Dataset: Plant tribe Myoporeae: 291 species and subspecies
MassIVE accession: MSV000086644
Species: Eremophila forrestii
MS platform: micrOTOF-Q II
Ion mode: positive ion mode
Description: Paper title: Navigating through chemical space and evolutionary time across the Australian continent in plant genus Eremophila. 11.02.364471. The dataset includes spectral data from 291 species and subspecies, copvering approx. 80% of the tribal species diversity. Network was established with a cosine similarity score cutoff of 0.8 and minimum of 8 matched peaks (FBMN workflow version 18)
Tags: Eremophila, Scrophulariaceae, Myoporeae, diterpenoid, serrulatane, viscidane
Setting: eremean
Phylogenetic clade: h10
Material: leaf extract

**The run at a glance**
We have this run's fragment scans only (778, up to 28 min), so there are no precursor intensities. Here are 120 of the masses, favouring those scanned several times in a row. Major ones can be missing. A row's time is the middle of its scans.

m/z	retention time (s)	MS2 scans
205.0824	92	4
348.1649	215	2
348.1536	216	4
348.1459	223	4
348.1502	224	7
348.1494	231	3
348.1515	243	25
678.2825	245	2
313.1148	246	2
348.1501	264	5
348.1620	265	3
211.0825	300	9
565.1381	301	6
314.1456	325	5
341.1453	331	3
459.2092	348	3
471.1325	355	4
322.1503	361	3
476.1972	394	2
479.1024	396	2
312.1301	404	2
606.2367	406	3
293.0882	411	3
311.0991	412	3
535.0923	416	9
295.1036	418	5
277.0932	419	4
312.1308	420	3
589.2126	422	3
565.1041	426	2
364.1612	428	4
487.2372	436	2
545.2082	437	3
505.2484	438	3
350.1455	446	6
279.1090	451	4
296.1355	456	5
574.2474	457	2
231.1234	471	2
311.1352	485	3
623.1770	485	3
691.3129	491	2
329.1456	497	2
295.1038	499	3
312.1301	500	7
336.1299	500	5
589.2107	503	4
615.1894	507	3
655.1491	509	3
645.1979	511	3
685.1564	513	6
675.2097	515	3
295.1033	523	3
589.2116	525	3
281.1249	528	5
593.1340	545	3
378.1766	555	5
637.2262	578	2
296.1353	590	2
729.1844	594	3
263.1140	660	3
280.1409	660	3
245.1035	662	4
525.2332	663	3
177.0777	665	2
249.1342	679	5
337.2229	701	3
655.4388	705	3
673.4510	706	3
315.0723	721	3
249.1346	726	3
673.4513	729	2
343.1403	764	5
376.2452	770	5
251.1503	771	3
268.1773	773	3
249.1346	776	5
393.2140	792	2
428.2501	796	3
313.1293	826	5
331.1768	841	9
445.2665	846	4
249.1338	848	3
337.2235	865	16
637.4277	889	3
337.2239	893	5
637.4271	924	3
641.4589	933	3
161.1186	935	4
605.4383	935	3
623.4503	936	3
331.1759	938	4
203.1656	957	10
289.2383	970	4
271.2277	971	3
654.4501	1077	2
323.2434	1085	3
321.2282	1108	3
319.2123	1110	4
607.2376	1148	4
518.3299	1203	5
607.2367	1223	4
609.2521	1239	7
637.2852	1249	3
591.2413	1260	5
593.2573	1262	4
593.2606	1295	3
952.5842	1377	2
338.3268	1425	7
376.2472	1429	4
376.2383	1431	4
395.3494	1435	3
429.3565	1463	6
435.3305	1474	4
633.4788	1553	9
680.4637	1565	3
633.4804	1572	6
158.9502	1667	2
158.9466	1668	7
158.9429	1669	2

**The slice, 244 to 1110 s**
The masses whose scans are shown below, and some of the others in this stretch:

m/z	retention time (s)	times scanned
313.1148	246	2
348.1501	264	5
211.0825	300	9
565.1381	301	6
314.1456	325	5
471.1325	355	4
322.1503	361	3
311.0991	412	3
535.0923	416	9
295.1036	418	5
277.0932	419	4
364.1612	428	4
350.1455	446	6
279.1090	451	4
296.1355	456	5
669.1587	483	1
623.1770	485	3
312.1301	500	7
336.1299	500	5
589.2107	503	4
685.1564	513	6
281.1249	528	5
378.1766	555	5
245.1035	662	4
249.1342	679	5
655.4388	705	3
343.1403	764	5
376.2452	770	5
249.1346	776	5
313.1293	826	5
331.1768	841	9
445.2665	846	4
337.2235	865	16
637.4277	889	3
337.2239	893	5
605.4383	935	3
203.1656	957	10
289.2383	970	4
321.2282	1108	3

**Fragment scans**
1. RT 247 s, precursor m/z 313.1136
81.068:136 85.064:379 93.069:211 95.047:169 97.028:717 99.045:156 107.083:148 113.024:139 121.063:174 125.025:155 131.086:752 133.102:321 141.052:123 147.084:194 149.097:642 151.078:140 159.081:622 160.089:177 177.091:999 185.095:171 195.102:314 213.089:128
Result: Ion formula probably C11H21O10+. This scan alone may not settle the call.
Annotated peaks: 85.064 = C5H9O+ | 93.069 = C7H9+ | 95.047 = C6H7O+ | 97.028 = C5H5O2+ | 99.045 = C5H7O2+ | 113.024 = C5H5O3+ | 121.063 = C8H9O+ | 125.025 = C6H5O3+ | 131.086 = C10H11+ | 133.102 = C10H13+ | 149.097 = C10H13O+

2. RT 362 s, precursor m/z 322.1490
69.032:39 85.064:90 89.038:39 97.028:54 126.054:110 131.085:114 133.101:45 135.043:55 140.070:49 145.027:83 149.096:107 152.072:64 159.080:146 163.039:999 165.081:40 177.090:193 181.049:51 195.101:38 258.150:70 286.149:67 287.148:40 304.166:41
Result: Ion formula probably C13H24NO8+. This spectrum alone may not be enough to confirm it.
Annotated peaks: 85.064 = C5H9O+ | 97.028 = C5H5O2+ | 126.054 = C6H8NO2+ | 131.085 = C10H11+ | 133.101 = C10H13+ | 135.043 = C8H7O2+ | 140.070 = C7H10NO2+ | 145.027 = C9H5O2+ | 149.096 = C10H13O+ | 152.072 = C8H10NO2+ | 159.080 = C11H11O+ | 163.039 = C9H7O3+ | 177.090 = C11H13O2+
Possible structures for C13H24NO8 [M]+ (probability): 0.12 C[N+](C)(C)CCOCCOC(=O)CC(O)(CC(=O)O)C(=O)O (in silico) | 0.88 something else

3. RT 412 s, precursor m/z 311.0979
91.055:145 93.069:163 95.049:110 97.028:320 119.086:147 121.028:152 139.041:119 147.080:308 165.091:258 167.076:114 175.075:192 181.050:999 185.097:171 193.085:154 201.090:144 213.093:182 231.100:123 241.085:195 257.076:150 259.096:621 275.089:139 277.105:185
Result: Reads as metal adduct ion.

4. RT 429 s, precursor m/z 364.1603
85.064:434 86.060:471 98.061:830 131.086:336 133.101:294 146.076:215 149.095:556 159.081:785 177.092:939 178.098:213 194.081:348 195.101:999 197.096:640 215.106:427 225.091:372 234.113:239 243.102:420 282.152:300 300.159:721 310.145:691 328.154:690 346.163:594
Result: Probably not a sample metabolite as such: calcium adduct ion, CaC14H30NO7+.

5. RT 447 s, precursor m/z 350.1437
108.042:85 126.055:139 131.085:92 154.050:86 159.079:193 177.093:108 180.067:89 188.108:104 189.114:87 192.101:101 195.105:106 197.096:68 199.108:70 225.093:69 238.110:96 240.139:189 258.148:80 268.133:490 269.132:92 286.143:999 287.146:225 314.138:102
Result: Probably not a sample metabolite as such: calcium adduct ion, CaC17H28NO2S+.

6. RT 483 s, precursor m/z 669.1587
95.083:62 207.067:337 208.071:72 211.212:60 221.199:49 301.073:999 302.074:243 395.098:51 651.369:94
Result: Ion formula probably C29H33O18+.
Annotated peaks: 207.067 = C11H11O4+

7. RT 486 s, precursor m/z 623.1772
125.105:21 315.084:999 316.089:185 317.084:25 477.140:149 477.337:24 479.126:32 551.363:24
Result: Ion formula probably C32H31O13+.
Annotated peaks: 315.084 = C17H15O6+ | 477.140 = C23H25O11+

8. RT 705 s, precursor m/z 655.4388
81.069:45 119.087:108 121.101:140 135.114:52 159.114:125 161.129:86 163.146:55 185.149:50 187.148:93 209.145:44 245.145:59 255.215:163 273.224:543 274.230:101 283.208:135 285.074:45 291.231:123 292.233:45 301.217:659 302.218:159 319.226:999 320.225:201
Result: Ion formula probably C36H63O10+.
Annotated peaks: 81.069 = C6H9+ | 121.101 = C9H13+ | 187.148 = C14H19+ | 273.224 = C19H29O+ | 283.208 = C20H27O+ | 285.074 = C16H13O5+ | 291.231 = C19H31O2+ | 301.217 = C20H29O2+ | 319.226 = C20H31O3+

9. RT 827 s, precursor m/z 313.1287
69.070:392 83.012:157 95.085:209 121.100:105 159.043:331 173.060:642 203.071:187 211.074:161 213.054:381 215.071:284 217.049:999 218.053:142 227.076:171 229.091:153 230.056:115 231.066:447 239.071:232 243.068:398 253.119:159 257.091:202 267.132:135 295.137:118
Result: Reads as metal adduct ion.

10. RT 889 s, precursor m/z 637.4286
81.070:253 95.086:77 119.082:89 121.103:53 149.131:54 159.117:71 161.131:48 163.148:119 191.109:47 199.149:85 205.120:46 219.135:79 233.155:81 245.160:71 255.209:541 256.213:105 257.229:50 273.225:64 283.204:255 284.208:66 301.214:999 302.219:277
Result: Ion formula probably C36H61O9+. This scan alone may not settle the call.
Annotated peaks: 81.070 = C6H9+ | 95.086 = C7H11+ | 149.131 = C11H17+ | 159.117 = C12H15+ | 161.131 = C12H17+ | 163.148 = C12H19+ | 199.149 = C15H19+ | 205.120 = C13H17O2+ | 219.135 = C14H19O2+ | 233.155 = C15H21O2+ | 255.209 = C19H27+ | 257.229 = C19H29+ | 283.204 = C20H27O+ | 301.214 = C20H29O2+

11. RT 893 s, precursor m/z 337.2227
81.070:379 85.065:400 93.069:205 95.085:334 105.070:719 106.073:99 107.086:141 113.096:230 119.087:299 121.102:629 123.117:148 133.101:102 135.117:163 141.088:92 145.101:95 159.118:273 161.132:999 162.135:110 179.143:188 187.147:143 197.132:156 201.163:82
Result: Ion formula probably C17H29N4O3+. This spectrum alone may not be enough to confirm it.
Annotated peaks: 81.070 = C6H9+ | 85.065 = C5H9O+ | 93.069 = C7H9+ | 95.085 = C7H11+ | 105.070 = C8H9+ | 107.086 = C8H11+ | 113.096 = C7H13O+ | 119.087 = C9H11+ | 121.102 = C9H13+ | 123.117 = C9H15+ | 133.101 = C10H13+ | 135.117 = C10H15+ | 145.101 = C11H13+ | 159.118 = C12H15+ | 161.132 = C12H17+ | 179.143 = C12H19O+ | 187.147 = C14H19+ | 197.132 = C15H17+ | 201.163 = C15H21+

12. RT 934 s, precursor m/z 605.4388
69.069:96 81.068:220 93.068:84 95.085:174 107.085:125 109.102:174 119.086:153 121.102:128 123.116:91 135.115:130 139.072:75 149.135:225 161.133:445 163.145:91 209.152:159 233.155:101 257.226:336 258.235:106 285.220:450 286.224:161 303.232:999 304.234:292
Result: Ion formula probably C36H61O7+. This scan alone may not settle the call.
Annotated peaks: 69.069 = C5H9+ | 81.068 = C6H9+ | 93.068 = C7H9+ | 95.085 = C7H11+ | 107.085 = C8H11+ | 109.102 = C8H13+ | 119.086 = C9H11+ | 121.102 = C9H13+ | 123.116 = C9H15+ | 135.115 = C10H15+ | 161.133 = C12H17+ | 209.152 = C13H21O2+ | 233.155 = C15H21O2+ | 257.226 = C19H29+ | 285.220 = C20H29O+ | 303.232 = C20H31O2+

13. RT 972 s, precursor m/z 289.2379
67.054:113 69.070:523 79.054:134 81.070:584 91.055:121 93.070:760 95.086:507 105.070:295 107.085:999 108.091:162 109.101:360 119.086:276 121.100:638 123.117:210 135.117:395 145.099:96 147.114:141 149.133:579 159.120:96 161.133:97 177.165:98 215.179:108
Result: Ion formula probably C16H33O4+. Another ion of the same compound would help confirm this.
Annotated peaks: 67.054 = C5H7+ | 69.070 = C5H9+ | 79.054 = C6H7+ | 81.070 = C6H9+ | 91.055 = C7H7+ | 93.070 = C7H9+ | 95.086 = C7H11+ | 105.070 = C8H9+ | 107.085 = C8H11+ | 109.101 = C8H13+ | 119.086 = C9H11+ | 121.100 = C9H13+ | 123.117 = C9H15+ | 135.117 = C10H15+ | 149.133 = C11H17+ | 177.165 = C13H21+

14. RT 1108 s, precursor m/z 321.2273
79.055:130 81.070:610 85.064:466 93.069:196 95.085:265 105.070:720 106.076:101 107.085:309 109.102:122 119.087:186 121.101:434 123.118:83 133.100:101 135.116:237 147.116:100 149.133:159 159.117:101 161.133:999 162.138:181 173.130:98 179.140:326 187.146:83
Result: Ion formula probably C16H33O6+. This spectrum alone may not be enough to confirm it.
Annotated peaks: 79.055 = C6H7+ | 81.070 = C6H9+ | 85.064 = C5H9O+ | 93.069 = C7H9+ | 95.085 = C7H11+ | 105.070 = C8H9+ | 107.085 = C8H11+ | 109.102 = C8H13+ | 121.101 = C9H13+ | 123.118 = C9H15+ | 133.100 = C10H13+ | 135.116 = C10H15+ | 147.116 = C11H15+ | 149.133 = C11H17+ | 159.117 = C12H15+ | 161.133 = C12H17+ | 173.130 = C13H17+

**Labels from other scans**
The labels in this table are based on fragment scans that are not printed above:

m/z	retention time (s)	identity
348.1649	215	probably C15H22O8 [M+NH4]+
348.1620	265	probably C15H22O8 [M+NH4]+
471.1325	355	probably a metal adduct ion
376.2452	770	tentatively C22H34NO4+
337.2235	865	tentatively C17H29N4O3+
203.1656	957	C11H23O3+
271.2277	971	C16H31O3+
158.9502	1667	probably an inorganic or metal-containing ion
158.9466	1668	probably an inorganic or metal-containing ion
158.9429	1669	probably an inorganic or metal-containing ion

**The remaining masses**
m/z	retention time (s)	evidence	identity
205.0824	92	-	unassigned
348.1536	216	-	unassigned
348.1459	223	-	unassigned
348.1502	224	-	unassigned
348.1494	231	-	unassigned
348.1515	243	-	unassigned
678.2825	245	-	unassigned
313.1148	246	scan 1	tentatively C11H21O10+
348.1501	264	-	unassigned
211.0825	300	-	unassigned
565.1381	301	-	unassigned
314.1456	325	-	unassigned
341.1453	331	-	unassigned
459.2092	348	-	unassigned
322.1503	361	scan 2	tentatively C13H24NO8+
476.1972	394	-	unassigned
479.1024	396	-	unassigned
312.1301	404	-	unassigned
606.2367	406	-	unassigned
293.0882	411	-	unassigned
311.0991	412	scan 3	probably a metal adduct ion
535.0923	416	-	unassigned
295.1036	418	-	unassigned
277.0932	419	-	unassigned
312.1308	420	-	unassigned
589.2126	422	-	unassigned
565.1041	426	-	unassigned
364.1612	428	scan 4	probably a calcium adduct ion
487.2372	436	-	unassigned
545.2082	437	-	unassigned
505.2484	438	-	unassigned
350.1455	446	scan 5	probably a calcium adduct ion
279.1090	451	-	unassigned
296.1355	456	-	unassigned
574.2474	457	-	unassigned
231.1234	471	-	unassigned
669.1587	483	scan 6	tentatively C29H33O18+
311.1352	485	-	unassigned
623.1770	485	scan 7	tentatively C32H31O13+
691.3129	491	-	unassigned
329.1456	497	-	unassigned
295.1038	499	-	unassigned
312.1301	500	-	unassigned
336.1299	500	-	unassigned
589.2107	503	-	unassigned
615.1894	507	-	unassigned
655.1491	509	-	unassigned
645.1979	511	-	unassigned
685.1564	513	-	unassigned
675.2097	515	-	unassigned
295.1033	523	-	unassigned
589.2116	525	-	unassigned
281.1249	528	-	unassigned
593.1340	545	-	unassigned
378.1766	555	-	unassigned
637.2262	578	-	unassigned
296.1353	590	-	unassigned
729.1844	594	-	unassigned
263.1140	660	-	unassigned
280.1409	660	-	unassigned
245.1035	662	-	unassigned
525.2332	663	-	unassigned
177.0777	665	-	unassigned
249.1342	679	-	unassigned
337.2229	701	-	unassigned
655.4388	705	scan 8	tentatively C36H63O10+
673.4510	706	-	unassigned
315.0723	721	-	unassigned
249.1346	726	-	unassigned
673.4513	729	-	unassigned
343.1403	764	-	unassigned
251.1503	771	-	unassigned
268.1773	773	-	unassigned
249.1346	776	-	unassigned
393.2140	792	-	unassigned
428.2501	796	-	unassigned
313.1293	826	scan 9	probably a metal adduct ion
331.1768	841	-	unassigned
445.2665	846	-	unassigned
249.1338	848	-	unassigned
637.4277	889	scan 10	tentatively C36H61O9+
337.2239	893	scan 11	tentatively C17H29N4O3+
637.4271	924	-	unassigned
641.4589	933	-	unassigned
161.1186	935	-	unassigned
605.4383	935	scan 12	tentatively C36H61O7+
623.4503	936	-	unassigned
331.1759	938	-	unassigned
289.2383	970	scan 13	tentatively C16H33O4+
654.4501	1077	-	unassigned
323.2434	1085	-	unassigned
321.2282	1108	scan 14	tentatively C16H33O6+
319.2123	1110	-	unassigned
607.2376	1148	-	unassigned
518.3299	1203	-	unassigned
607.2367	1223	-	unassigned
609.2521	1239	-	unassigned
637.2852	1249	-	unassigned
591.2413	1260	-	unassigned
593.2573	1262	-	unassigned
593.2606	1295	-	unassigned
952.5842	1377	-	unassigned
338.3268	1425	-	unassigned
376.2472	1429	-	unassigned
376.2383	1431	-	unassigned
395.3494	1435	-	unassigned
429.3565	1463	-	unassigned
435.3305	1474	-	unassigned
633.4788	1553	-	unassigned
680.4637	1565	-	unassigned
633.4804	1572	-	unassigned